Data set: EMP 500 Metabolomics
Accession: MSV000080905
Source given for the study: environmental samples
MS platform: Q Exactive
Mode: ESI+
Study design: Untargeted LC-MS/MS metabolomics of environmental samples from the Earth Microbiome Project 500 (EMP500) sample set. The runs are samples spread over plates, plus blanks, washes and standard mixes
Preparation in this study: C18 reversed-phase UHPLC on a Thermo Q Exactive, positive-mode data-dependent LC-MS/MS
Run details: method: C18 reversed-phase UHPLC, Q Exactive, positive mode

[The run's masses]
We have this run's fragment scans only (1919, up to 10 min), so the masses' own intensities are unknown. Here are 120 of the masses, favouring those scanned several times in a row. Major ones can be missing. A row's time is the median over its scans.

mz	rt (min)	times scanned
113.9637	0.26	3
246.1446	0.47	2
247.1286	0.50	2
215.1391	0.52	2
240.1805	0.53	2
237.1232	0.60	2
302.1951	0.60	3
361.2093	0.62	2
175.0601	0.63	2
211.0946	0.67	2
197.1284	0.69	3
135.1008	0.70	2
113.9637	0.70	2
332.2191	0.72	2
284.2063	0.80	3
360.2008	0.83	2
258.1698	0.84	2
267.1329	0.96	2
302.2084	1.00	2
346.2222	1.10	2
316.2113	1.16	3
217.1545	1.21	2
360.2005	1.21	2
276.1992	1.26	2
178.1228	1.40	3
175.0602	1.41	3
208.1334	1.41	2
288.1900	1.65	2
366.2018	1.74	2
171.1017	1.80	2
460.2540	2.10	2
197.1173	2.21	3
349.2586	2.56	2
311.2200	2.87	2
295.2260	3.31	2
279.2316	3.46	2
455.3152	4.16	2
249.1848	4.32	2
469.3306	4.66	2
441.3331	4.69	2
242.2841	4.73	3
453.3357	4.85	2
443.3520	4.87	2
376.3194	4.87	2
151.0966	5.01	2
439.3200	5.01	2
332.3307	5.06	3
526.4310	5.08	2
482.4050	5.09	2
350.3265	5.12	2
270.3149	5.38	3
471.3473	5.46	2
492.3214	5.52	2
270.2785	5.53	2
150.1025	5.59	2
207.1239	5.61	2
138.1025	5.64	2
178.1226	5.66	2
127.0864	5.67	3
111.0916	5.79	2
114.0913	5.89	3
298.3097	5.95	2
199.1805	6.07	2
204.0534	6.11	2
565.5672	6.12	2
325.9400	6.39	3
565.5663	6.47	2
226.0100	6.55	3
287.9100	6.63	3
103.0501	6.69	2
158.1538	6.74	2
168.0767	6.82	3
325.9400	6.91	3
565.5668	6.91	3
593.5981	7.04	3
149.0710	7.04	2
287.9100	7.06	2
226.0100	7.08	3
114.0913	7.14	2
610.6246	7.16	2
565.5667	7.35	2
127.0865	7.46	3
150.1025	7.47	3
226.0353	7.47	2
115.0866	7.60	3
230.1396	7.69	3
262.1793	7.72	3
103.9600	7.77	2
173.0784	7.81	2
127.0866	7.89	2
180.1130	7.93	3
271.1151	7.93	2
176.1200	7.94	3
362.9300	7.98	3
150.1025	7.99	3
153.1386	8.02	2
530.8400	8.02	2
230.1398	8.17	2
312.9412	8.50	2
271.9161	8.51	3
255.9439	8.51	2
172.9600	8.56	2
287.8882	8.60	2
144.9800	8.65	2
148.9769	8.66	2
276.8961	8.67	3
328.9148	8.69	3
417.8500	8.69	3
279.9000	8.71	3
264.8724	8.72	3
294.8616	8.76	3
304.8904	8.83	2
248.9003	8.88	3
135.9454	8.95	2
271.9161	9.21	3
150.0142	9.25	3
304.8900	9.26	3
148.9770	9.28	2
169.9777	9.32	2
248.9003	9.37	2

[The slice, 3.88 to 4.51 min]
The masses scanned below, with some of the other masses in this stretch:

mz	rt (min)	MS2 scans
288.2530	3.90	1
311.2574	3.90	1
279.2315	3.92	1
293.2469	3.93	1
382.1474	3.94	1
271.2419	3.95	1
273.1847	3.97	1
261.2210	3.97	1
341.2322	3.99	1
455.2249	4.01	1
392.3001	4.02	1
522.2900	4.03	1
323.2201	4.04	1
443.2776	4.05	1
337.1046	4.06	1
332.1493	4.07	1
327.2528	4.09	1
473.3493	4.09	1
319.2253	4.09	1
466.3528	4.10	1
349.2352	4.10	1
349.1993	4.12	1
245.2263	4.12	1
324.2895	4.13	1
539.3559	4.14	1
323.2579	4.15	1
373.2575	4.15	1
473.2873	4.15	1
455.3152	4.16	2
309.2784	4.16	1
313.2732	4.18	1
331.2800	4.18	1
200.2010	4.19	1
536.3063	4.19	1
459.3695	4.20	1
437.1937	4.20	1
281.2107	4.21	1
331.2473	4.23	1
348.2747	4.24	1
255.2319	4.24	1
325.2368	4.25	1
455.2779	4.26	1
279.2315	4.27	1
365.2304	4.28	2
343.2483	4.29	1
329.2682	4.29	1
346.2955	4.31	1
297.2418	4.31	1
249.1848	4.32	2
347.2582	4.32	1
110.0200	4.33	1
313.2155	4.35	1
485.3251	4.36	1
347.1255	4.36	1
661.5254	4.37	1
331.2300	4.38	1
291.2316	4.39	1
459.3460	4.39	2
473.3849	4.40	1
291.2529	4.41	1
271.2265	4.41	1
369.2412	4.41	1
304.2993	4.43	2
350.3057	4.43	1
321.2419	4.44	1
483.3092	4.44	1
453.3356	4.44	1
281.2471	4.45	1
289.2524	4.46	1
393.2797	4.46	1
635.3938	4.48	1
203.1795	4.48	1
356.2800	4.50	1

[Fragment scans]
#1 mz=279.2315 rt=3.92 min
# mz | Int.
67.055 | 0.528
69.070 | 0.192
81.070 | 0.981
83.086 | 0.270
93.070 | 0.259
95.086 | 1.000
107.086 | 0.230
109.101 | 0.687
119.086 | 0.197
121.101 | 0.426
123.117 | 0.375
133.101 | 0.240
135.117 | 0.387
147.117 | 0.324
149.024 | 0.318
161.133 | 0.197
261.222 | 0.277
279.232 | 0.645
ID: Composition C18H31O2+; not identified further. Class: Fatty Acyls.
Peaks:
- 67.055: C5H7+
- 69.070: C5H9+
- 81.070: C6H9+
- 83.086: C6H11+
- 93.070: C7H9+
- 95.086: C7H11+
- 107.086: C8H11+
- 109.101: C8H13+
- 119.086: C9H11+
- 121.101: C9H13+
- 123.117: C9H15+
- 133.101: C10H13+
- 135.117: C10H15+
- 147.117: C11H15+
- 161.133: C12H17+
- 261.222: C18H29O+
- 279.232: C18H31O2+ (precursor)

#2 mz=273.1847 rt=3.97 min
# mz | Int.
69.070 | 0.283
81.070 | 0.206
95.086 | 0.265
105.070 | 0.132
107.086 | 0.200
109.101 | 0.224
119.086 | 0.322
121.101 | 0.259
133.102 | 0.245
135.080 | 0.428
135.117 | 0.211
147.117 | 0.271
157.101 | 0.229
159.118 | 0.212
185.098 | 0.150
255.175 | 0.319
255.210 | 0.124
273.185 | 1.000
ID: Composition C18H25O2+; not identified further.
Peaks:
- 69.070: C5H9+
- 81.070: C6H9+
- 95.086: C7H11+
- 105.070: C8H9+
- 107.086: C8H11+
- 109.101: C8H13+
- 119.086: C9H11+
- 121.101: C9H13+
- 133.102: C10H13+
- 135.080: C9H11O+
- 135.117: C10H15+
- 147.117: C11H15+
- 157.101: C12H13+
- 159.118: C12H15+
- 255.175: C18H23O+
- 273.185: C18H25O2+ (precursor)

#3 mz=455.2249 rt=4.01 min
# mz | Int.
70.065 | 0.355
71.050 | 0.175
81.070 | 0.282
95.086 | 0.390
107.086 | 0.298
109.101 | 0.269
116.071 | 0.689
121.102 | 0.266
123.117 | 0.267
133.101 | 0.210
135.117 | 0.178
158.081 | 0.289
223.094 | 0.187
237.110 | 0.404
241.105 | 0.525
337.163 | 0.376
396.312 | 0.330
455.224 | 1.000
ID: Low-mass fragments fit 135.117 C10H15+, 133.101 C10H13+, 123.117 C9H15+, 121.102 C9H13+, 116.071 C5H10NO2+, 109.101 C8H13+, 107.086 C8H11+, 95.086 C7H11+, 81.070 C6H9+, 71.050 C4H7O+, 70.065 C4H8N+. Often a marker: 70.065 (proline immonium); isomers are possible.

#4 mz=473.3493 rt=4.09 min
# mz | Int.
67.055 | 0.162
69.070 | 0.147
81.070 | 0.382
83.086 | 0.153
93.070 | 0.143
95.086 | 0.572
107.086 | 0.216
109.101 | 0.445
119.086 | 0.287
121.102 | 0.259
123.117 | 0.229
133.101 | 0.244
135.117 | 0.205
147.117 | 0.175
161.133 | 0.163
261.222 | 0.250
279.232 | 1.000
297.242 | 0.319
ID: Formula candidates: C26H49O7+, score 0.14. Low-mass fragments fit 161.133 C12H17+, 147.117 C11H15+, 135.117 C10H15+, 133.101 C10H13+, 123.117 C9H15+, 121.102 C9H13+, 119.086 C9H11+, 109.101 C8H13+, 107.086 C8H11+, 95.086 C7H11+, 93.070 C7H9+, 83.086 C6H11+, 81.070 C6H9+, 69.070 C5H9+, 67.055 C5H7+.

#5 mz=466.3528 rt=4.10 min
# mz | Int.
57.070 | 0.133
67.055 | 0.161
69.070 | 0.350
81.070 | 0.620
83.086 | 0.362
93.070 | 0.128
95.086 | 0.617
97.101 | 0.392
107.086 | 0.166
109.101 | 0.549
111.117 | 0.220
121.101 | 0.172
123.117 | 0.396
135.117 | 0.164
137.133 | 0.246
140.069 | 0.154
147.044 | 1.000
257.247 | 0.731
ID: C27H48NO5+; most likely C27H44O5 as [M+NH4]+. No structure assigned.
Peaks:
- 57.070: C4H9+
- 67.055: C5H7+
- 69.070: C5H9+
- 81.070: C6H9+
- 83.086: C6H11+
- 93.070: C7H9+
- 95.086: C7H11+
- 97.101: C7H13+
- 107.086: C8H11+
- 109.101: C8H13+
- 111.117: C8H15+
- 121.101: C9H13+
- 123.117: C9H15+
- 135.117: C10H15+
- 137.133: C10H17+
- 147.044: C9H7O2+
- 257.247: C16H33O2+

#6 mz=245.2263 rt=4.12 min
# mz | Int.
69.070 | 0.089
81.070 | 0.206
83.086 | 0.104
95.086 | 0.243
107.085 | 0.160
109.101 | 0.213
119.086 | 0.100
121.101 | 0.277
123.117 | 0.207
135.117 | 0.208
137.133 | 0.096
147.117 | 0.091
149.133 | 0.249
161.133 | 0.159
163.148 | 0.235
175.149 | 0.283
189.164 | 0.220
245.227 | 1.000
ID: Composition C18H29+; not identified further.
Peaks:
- 69.070: C5H9+
- 81.070: C6H9+
- 83.086: C6H11+
- 95.086: C7H11+
- 107.085: C8H11+
- 109.101: C8H13+
- 119.086: C9H11+
- 121.101: C9H13+
- 123.117: C9H15+
- 135.117: C10H15+
- 137.133: C10H17+
- 147.117: C11H15+
- 149.133: C11H17+
- 161.133: C12H17+
- 163.148: C12H19+
- 175.149: C13H19+
- 189.164: C14H21+
- 245.227: C18H29+ (precursor)

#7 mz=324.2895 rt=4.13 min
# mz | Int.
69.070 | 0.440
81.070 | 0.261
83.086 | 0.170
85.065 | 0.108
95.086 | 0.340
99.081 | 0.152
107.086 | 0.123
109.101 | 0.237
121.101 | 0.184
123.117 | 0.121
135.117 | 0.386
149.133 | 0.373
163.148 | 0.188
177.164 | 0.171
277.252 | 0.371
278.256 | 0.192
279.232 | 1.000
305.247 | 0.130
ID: C20H38NO2+; most likely C20H34O2 as [M+NH4]+. No structure assigned.
Peaks:
- 69.070: C5H9+
- 81.070: C6H9+
- 83.086: C6H11+
- 85.065: C5H9O+
- 95.086: C7H11+
- 99.081: C6H11O+
- 107.086: C8H11+
- 109.101: C8H13+
- 121.101: C9H13+
- 123.117: C9H15+
- 135.117: C10H15+
- 149.133: C11H17+
- 163.148: C12H19+
- 177.164: C13H21+
- 277.252: C19H33O+
- 279.232: C18H31O2+

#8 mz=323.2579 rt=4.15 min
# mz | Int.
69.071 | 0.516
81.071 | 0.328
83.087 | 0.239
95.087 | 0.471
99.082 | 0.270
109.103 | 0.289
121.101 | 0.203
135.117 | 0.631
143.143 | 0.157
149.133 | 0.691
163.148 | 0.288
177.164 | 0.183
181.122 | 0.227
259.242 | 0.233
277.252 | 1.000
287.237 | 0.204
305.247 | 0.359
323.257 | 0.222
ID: C20H35O3+; most likely C20H34O3 as [M+H]+. No structure assigned. Class: Prenol lipids.
Structure candidates for C20H34O3 [M+H]+, most likely first:
- Imbricatolic Acid, C=C1CCC2C(C)(C(=O)O)CCCC2(C)C1CCC(C)CCO 13%
- none of these 87%
Peaks:
- 121.101: C9H13+
- 135.117: C10H15+
- 143.143: C9H19O+
- 149.133: C11H17+
- 163.148: C12H19+
- 177.164: C13H21+
- 181.122: C11H17O2+
- 259.242: C19H31+
- 277.252: C19H33O+
- 287.237: C20H31O+
- 305.247: C20H33O2+
- 323.257: C20H35O3+ (precursor)

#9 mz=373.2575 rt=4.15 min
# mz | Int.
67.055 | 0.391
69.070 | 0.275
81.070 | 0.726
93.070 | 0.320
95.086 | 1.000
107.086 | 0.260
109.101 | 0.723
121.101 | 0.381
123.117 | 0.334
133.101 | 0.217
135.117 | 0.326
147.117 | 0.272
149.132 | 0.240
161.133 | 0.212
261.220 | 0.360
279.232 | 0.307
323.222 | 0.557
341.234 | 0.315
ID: C20H37O6+; most likely C20H36O6 as [M+H]+. No structure assigned. Class: Fatty Acyls.
Peaks:
- 67.055: C5H7+
- 69.070: C5H9+
- 81.070: C6H9+
- 93.070: C7H9+
- 95.086: C7H11+
- 107.086: C8H11+
- 109.101: C8H13+
- 121.101: C9H13+
- 123.117: C9H15+
- 133.101: C10H13+
- 135.117: C10H15+
- 147.117: C11H15+
- 149.132: C11H17+
- 161.133: C12H17+
- 261.220: C18H29O+
- 279.232: C18H31O2+
- 323.222: C19H31O4+
- 341.234: C19H33O5+

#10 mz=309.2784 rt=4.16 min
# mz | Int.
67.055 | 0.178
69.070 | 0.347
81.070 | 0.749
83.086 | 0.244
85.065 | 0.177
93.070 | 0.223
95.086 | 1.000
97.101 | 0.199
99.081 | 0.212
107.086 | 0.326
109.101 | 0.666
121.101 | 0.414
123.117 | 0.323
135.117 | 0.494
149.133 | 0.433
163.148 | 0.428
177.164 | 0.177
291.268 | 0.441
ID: Composition C20H37O2+; not identified further. Class: Fatty Acyls.
Peaks:
- 67.055: C5H7+
- 69.070: C5H9+
- 81.070: C6H9+
- 83.086: C6H11+
- 85.065: C5H9O+
- 93.070: C7H9+
- 95.086: C7H11+
- 97.101: C7H13+
- 99.081: C6H11O+
- 107.086: C8H11+
- 109.101: C8H13+
- 121.101: C9H13+
- 123.117: C9H15+
- 135.117: C10H15+
- 149.133: C11H17+
- 163.148: C12H19+
- 177.164: C13H21+
- 291.268: C20H35O+

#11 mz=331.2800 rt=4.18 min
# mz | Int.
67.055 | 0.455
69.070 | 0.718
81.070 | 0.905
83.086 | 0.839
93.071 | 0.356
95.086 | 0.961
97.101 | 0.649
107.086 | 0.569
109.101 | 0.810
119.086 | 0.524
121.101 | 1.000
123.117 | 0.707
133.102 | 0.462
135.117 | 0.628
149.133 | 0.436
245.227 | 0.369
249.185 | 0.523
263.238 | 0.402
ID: Low-mass fragments fit 123.117 C9H15+, 121.101 C9H13+, 119.086 C9H11+, 109.101 C8H13+, 107.086 C8H11+, 97.101 C7H13+, 95.086 C7H11+, 93.071 C7H9+, 83.086 C6H11+, 81.070 C6H9+, 69.070 C5H9+, 67.055 C5H7+.

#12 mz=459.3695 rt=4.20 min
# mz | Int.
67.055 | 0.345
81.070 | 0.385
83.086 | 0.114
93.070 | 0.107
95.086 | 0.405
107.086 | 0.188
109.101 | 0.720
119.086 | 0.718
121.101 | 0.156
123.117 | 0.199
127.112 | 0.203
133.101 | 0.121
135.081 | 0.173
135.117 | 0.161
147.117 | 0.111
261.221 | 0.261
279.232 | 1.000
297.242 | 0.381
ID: Tentative composition C26H51O6+.
Peaks:
- 67.055: C5H7+
- 81.070: C6H9+
- 83.086: C6H11+
- 93.070: C7H9+
- 95.086: C7H11+
- 107.086: C8H11+
- 109.101: C8H13+
- 119.086: C9H11+
- 121.101: C9H13+
- 123.117: C9H15+
- 127.112: C8H15O+
- 133.101: C10H13+
- 135.081: C9H11O+
- 135.117: C10H15+
- 147.117: C11H15+
- 297.242: C18H33O3+

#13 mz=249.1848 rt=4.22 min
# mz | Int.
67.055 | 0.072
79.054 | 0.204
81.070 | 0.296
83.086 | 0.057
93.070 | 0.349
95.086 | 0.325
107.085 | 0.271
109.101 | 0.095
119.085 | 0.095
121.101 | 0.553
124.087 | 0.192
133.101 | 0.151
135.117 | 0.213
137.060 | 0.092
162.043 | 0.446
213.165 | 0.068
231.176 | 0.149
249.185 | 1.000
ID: Composition C16H25O2+; not identified further.
Peaks:
- 67.055: C5H7+
- 79.054: C6H7+
- 81.070: C6H9+
- 83.086: C6H11+
- 93.070: C7H9+
- 95.086: C7H11+
- 107.085: C8H11+
- 109.101: C8H13+
- 119.085: C9H11+
- 121.101: C9H13+
- 133.101: C10H13+
- 135.117: C10H15+
- 137.060: C8H9O2+
- 213.165: C16H21+
- 231.176: C16H23O+
- 249.185: C16H25O2+ (precursor)

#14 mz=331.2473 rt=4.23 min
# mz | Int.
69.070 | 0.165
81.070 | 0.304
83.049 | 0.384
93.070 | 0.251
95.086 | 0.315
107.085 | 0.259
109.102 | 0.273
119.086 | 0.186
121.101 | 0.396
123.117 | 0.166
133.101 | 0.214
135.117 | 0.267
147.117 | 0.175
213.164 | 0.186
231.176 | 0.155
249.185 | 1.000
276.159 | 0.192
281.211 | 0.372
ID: C18H35O5+; most likely C18H34O5 as [M+H]+. No structure assigned. Class: Fatty Acyls.
Peaks:
- 69.070: C5H9+
- 81.070: C6H9+
- 83.049: C5H7O+
- 93.070: C7H9+
- 95.086: C7H11+
- 107.085: C8H11+
- 109.102: C8H13+
- 119.086: C9H11+
- 121.101: C9H13+
- 123.117: C9H15+
- 133.101: C10H13+
- 135.117: C10H15+
- 147.117: C11H15+
- 213.164: C16H21+
- 231.176: C16H23O+
- 249.185: C16H25O2+
- 281.211: C17H29O3+

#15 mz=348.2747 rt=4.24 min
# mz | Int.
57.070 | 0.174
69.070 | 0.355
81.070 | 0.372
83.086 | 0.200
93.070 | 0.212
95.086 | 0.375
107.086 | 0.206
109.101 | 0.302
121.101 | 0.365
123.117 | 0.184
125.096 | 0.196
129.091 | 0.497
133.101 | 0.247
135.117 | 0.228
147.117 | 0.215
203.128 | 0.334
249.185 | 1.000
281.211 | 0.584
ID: Elutes with scan 14, and the two masses fit one molecule, C18H34O5, as [M+H]+ there and [M+NH4]+ here. The ion is then C18H38NO5+.
Peaks:
- 57.070: C4H9+
- 69.070: C5H9+
- 81.070: C6H9+
- 83.086: C6H11+
- 93.070: C7H9+
- 95.086: C7H11+
- 107.086: C8H11+
- 109.101: C8H13+
- 121.101: C9H13+
- 123.117: C9H15+
- 125.096: C8H13O+
- 129.091: C7H13O2+
- 133.101: C10H13+
- 135.117: C10H15+
- 147.117: C11H15+
- 203.128: C10H19O4+
- 249.185: C16H25O2+
- 281.211: C17H29O3+

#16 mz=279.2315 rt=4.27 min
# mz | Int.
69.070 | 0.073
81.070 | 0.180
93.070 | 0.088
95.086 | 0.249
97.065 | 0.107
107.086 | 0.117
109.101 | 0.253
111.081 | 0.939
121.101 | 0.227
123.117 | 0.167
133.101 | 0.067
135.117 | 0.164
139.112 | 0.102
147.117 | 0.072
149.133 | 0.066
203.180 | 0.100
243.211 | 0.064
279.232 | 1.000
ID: Composition C18H31O2+; not identified further.
Peaks:
- 69.070: C5H9+
- 81.070: C6H9+
- 93.070: C7H9+
- 95.086: C7H11+
- 97.065: C6H9O+
- 107.086: C8H11+
- 109.101: C8H13+
- 111.081: C7H11O+
- 121.101: C9H13+
- 123.117: C9H15+
- 133.101: C10H13+
- 135.117: C10H15+
- 139.112: C9H15O+
- 147.117: C11H15+
- 149.133: C11H17+
- 203.180: C15H23+
- 243.211: C18H27+
- 279.232: C18H31O2+ (precursor)

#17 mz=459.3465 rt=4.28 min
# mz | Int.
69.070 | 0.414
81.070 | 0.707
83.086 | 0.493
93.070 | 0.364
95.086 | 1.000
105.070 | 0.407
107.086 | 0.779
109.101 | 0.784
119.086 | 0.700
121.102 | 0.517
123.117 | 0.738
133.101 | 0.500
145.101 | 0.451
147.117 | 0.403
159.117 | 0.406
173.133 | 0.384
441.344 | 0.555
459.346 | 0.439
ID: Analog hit: Ergosterol peroxide | CC(C)C(C)C=CC(C)C1CCC2C1(C)CCC1C23C=CC2(CC(O)CCC12C)OO3 | [M+H]+ | delta +30.0106 | +CH2O. Formula C29H46O4, [M+H]+. Treat the relationship as a lead only.
Peaks:
- 69.070: C5H9+
- 81.070: C6H9+
- 83.086: C6H11+
- 93.070: C7H9+
- 95.086: C7H11+
- 105.070: C8H9+
- 107.086: C8H11+
- 109.101: C8H13+
- 119.086: C9H11+
- 121.102: C9H13+
- 123.117: C9H15+
- 133.101: C10H13+
- 145.101: C11H13+
- 147.117: C11H15+
- 159.117: C12H15+
- 173.133: C13H17+
- 459.346: C29H47O4+ (precursor)

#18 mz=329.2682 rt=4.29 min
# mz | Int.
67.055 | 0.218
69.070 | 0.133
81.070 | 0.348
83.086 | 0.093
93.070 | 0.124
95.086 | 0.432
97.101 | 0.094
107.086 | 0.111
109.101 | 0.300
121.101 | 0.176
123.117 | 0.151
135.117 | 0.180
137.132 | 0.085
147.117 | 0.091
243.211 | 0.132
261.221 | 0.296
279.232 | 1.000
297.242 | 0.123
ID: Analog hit: FA 18:1;O methyl ester | [M+H-H2O]+ | delta +34.0055 | +H2O2. Ion formula C19H37O4+. Likely change: two hydroxyls across a double bond. Treat the relationship as a lead only.
Peaks:
- 67.055: C5H7+
- 69.070: C5H9+
- 81.070: C6H9+
- 83.086: C6H11+
- 93.070: C7H9+
- 95.086: C7H11+
- 97.101: C7H13+
- 107.086: C8H11+
- 109.101: C8H13+
- 121.101: C9H13+
- 123.117: C9H15+
- 135.117: C10H15+
- 137.132: C10H17+
- 147.117: C11H15+
- 279.232: C18H31O2+
- 297.242: C18H33O3+

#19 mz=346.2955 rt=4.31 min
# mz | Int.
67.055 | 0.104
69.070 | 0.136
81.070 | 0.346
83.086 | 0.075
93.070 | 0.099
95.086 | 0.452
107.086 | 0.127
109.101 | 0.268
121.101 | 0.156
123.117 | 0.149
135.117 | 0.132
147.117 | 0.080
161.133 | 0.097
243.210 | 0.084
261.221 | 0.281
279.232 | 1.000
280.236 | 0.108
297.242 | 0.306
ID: C19H40NO4+; most likely C19H36O4 as [M+NH4]+. No structure assigned.
Peaks:
- 67.055: C5H7+
- 69.070: C5H9+
- 81.070: C6H9+
- 83.086: C6H11+
- 93.070: C7H9+
- 95.086: C7H11+
- 107.086: C8H11+
- 109.101: C8H13+
- 121.101: C9H13+
- 123.117: C9H15+
- 135.117: C10H15+
- 147.117: C11H15+
- 161.133: C12H17+
- 243.210: C18H27+
- 261.221: C18H29O+
- 279.232: C18H31O2+
- 297.242: C18H33O3+

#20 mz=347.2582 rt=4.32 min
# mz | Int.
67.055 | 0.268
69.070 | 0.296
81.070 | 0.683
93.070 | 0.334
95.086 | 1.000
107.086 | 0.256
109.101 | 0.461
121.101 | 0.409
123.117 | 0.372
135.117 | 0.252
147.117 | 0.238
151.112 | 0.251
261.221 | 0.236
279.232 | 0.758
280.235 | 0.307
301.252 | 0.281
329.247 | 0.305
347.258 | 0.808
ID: Composition C22H35O3+; not identified further. This scan alone may not settle the call.
Peaks:
- 67.055: C5H7+
- 69.070: C5H9+
- 81.070: C6H9+
- 93.070: C7H9+
- 95.086: C7H11+
- 107.086: C8H11+
- 109.101: C8H13+
- 121.101: C9H13+
- 123.117: C9H15+
- 135.117: C10H15+
- 147.117: C11H15+
- 151.112: C10H15O+
- 261.221: C18H29O+
- 279.232: C18H31O2+
- 301.252: C21H33O+
- 329.247: C22H33O2+
- 347.258: C22H35O3+ (precursor)

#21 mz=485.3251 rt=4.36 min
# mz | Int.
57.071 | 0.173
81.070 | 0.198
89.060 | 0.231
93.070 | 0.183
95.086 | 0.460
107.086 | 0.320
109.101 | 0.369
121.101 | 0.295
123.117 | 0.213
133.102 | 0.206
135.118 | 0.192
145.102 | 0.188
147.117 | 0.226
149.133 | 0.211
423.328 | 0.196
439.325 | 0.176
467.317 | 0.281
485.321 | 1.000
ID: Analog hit: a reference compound | CC1(C(=O)O)CCC2(C)CCC3(C)C(=C2C1)CC(=O)C1C2(C)CCC(=O)C(C)(C)C2CCC13C | [M+H]+ | delta +15.9949 | +O. Likely C30H44O5, observed as [M+H]+. Treat the relationship as a lead only.
Peaks:
- 81.070: C6H9+
- 93.070: C7H9+
- 95.086: C7H11+
- 107.086: C8H11+
- 109.101: C8H13+
- 121.101: C9H13+
- 123.117: C9H15+
- 133.102: C10H13+
- 135.118: C10H15+
- 145.102: C11H13+
- 147.117: C11H15+
- 149.133: C11H17+
- 423.328: C29H43O2+
- 467.317: C30H43O4+
- 485.321: C30H45O5+ (precursor)

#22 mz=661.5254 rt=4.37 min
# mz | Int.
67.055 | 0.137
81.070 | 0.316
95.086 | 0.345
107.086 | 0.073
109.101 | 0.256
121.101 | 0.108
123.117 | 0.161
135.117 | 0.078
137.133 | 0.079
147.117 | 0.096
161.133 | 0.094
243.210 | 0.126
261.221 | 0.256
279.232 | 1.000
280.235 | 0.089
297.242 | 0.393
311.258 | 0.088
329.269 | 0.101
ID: Formula candidates: C37H73O9+, score 0.79. If right, neutral C37H72O9, [M+H]+. Assuming C37H73O9+: assigned ions: 329.269 C19H37O4+, 311.258 C19H35O3+, 297.242 C18H33O3+, 279.232 C18H31O2+, 261.221 C18H29O+, 243.210 C18H27+, 161.133 C12H17+, 147.117 C11H15+, 137.133 C10H17+, 135.117 C10H15+, 123.117 C9H15+, 121.101 C9H13+, 109.101 C8H13+, 107.086 C8H11+, 95.086 C7H11+, 81.070 C6H9+, 67.055 C5H7+.

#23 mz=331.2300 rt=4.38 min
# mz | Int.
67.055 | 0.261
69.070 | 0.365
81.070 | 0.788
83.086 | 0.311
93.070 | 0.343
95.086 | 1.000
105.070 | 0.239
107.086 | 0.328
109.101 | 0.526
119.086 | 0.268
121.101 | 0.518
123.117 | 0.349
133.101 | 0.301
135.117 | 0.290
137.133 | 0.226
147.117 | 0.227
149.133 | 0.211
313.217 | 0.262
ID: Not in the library, but it fragments like FA 18:1;O2 offset by +15.9772 = +S -O. Ion C18H35O3S+, neutral C18H34O3S. The link is tentative.
Peaks:
- 67.055: C5H7+
- 69.070: C5H9+
- 81.070: C6H9+
- 83.086: C6H11+
- 93.070: C7H9+
- 95.086: C7H11+
- 105.070: C8H9+
- 107.086: C8H11+
- 109.101: C8H13+
- 119.086: C9H11+
- 121.101: C9H13+
- 123.117: C9H15+
- 135.117: C10H15+
- 137.133: C10H17+
- 147.117: C11H15+
- 149.133: C11H17+

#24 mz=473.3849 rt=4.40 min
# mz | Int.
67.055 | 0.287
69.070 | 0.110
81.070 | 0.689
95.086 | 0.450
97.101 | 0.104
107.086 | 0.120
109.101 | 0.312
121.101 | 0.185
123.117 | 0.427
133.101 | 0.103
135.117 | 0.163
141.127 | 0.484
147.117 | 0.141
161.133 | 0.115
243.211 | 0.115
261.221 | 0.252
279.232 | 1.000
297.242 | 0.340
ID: Formula candidates: C28H49N4O2+, score 0.20. Low-mass fragments fit 161.133 C12H17+, 147.117 C11H15+, 135.117 C10H15+, 133.101 C10H13+, 123.117 C9H15+, 121.101 C9H13+, 109.101 C8H13+, 107.086 C8H11+, 97.101 C7H13+, 95.086 C7H11+, 81.070 C6H9+, 69.070 C5H9+, 67.055 C5H7+.

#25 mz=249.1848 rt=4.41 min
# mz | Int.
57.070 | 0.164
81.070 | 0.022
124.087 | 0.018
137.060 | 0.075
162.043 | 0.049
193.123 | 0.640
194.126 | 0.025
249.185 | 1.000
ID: Composition C16H25O2+; not identified further. May be an in-source fragment.
Peaks:
- 57.070: C4H9+
- 137.060: C8H9O2+
- 193.123: C12H17O2+
- 249.185: C16H25O2+ (precursor)

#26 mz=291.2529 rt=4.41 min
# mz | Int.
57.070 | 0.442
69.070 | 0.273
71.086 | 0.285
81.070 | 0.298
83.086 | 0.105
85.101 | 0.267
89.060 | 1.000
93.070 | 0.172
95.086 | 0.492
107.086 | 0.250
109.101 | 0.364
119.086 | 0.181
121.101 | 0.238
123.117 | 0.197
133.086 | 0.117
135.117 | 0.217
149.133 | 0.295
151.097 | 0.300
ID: C16H35O4+; most likely C16H34O4 as [M+H]+. No structure assigned.
Structure candidates for C16H34O4 [M+H]+, most likely first:
- 2-[2-(2-decoxyethoxy)ethoxy]ethanol, CCCCCCCCCCOCCOCCOCCO 28%
- none of these 72%
Peaks:
- 57.070: C4H9+
- 69.070: C5H9+
- 71.086: C5H11+
- 81.070: C6H9+
- 83.086: C6H11+
- 85.101: C6H13+
- 93.070: C7H9+
- 95.086: C7H11+
- 107.086: C8H11+
- 109.101: C8H13+
- 119.086: C9H11+
- 121.101: C9H13+
- 123.117: C9H15+
- 135.117: C10H15+
- 149.133: C11H17+
- 151.097: C6H15O4+

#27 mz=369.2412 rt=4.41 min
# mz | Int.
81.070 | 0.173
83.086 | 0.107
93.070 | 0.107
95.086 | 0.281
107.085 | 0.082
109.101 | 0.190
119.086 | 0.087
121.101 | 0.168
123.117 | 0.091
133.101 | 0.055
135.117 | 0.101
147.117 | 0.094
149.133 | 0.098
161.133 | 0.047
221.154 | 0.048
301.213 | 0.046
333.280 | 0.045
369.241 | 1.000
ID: C22H34NaO3+; most likely C22H34O3 as [M+Na]+. No structure assigned. This scan alone may not settle the call.
Peaks:
- 81.070: C6H9+
- 83.086: C6H11+
- 93.070: C7H9+
- 95.086: C7H11+
- 107.085: C8H11+
- 109.101: C8H13+
- 119.086: C9H11+
- 121.101: C9H13+
- 123.117: C9H15+
- 133.101: C10H13+
- 135.117: C10H15+
- 147.117: C11H15+
- 149.133: C11H17+
- 161.133: C12H17+
- 221.154: C14H21O2+
- 301.213: C18H30NaO2+
- 369.241: C22H34NaO3+ (precursor)

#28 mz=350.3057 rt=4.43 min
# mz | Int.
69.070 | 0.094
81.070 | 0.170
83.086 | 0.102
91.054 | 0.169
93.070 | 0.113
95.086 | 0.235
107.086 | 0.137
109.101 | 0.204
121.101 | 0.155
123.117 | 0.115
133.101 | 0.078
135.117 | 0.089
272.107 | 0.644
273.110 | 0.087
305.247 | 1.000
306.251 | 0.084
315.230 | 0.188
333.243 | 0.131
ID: C22H40NO2+; most likely C22H36O2 as [M+NH4]+. No structure assigned.
Peaks:
- 69.070: C5H9+
- 81.070: C6H9+
- 83.086: C6H11+
- 91.054: C7H7+
- 93.070: C7H9+
- 95.086: C7H11+
- 107.086: C8H11+
- 109.101: C8H13+
- 121.101: C9H13+
- 123.117: C9H15+
- 133.101: C10H13+
- 135.117: C10H15+
- 305.247: C20H33O2+

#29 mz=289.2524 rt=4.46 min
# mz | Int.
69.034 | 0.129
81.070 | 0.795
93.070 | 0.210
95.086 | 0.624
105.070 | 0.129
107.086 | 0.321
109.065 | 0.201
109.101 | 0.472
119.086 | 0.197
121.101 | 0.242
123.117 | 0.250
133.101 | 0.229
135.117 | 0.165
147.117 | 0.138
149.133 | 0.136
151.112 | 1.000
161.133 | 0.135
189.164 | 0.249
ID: Composition C20H33O+; not identified further.
Peaks:
- 69.034: C4H5O+
- 81.070: C6H9+
- 93.070: C7H9+
- 95.086: C7H11+
- 105.070: C8H9+
- 107.086: C8H11+
- 109.065: C7H9O+
- 109.101: C8H13+
- 119.086: C9H11+
- 121.101: C9H13+
- 123.117: C9H15+
- 133.101: C10H13+
- 135.117: C10H15+
- 147.117: C11H15+
- 149.133: C11H17+
- 151.112: C10H15O+
- 161.133: C12H17+
- 189.164: C14H21+

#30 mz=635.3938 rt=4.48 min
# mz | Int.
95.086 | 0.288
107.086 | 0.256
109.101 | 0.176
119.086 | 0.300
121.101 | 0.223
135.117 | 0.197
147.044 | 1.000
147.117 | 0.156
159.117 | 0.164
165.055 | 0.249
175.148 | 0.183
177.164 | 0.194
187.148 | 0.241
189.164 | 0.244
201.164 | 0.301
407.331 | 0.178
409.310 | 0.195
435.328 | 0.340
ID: C39H55O7+; most likely C39H54O7 as [M+H]+. No structure assigned.
Peaks:
- 95.086: C7H11+
- 107.086: C8H11+
- 109.101: C8H13+
- 119.086: C9H11+
- 121.101: C9H13+
- 135.117: C10H15+
- 147.044: C9H7O2+
- 147.117: C11H15+
- 159.117: C12H15+
- 165.055: C9H9O3+
- 175.148: C13H19+
- 177.164: C13H21+
- 187.148: C14H19+
- 189.164: C14H21+
- 201.164: C15H21+
- 407.331: C29H43O+
- 409.310: C28H41O2+
- 435.328: C30H43O2+

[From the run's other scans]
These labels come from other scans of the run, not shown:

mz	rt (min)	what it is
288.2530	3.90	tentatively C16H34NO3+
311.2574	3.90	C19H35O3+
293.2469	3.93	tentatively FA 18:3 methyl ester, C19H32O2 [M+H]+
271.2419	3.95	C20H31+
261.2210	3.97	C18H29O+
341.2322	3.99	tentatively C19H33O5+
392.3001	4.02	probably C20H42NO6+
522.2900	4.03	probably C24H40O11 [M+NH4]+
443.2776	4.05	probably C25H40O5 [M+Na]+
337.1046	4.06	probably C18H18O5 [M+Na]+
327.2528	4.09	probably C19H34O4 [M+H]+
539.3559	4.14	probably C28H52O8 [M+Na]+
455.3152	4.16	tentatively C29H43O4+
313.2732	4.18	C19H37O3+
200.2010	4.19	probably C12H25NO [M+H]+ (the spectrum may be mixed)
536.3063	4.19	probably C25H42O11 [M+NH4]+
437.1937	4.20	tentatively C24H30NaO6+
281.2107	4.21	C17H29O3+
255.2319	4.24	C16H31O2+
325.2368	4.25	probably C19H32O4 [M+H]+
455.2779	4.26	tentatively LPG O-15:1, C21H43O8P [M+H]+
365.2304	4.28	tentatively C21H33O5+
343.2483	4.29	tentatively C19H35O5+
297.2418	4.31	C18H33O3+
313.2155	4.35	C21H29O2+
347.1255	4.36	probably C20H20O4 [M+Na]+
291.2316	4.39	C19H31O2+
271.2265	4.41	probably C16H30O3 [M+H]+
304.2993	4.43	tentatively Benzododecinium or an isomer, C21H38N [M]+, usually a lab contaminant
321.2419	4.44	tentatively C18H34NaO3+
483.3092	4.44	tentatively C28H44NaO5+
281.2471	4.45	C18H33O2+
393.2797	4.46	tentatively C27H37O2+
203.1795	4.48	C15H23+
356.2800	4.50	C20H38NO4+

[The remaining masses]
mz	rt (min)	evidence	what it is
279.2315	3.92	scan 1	C18H31O2+
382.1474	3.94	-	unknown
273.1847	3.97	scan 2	C18H25O2+
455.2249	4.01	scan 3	unknown
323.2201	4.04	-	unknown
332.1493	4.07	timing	probably [M+NH4]+ of the molecule that gives 337.1046 (C18H18O5)
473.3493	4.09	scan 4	unknown
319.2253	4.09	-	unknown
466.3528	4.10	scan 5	probably C27H44O5 [M+NH4]+
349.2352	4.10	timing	probably [M+Na]+ of the molecule that gives 327.2528 (C19H34O4)
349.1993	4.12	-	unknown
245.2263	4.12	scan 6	C18H29+
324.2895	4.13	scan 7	probably C20H34O2 [M+NH4]+
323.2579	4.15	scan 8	probably C20H34O3 [M+H]+
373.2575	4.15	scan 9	probably C20H36O6 [M+H]+
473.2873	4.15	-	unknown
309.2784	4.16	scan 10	C20H37O2+
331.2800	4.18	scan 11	unknown
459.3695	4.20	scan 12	tentatively C26H51O6+
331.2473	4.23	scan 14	probably C18H34O5 [M+H]+
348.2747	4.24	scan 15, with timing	probably [M+NH4]+ of the molecule that gives 331.2473 (C18H34O5)
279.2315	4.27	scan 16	C18H31O2+
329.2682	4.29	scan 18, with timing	probably [M+H]+ of the molecule that gives 346.2955 (C19H36O4)
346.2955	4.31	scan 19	probably C19H36O4 [M+NH4]+
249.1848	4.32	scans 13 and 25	C16H25O2+
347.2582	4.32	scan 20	probably C22H35O3+
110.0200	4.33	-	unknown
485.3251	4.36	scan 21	probably C30H44O5 [M+H]+
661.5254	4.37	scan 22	unknown
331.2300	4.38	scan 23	C18H35O3S+
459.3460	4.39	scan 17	probably C29H46O4 [M+H]+
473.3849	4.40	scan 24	unknown
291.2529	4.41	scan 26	probably C16H34O4 [M+H]+
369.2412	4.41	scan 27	probably C22H34O3 [M+Na]+
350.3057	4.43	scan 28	probably C22H36O2 [M+NH4]+
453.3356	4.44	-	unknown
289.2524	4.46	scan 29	C20H33O+
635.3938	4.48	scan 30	probably C39H54O7 [M+H]+

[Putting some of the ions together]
- At 4.06 min, 2 masses probably come from one molecule, C18H18O5: 337.1046 [M+Na]+ and 332.1493 [M+NH4]+.
- At 4.09 min, 2 masses probably come from one molecule, C19H34O4: 327.2528 [M+H]+ and 349.2352 [M+Na]+.
- At 4.23 min, 2 masses probably come from one molecule, C18H34O5: 331.2473 [M+H]+ and 348.2747 [M+NH4]+.
- At 4.31 min, 2 masses probably come from one molecule, C19H36O4: 346.2955 [M+NH4]+ and 329.2682 [M+H]+.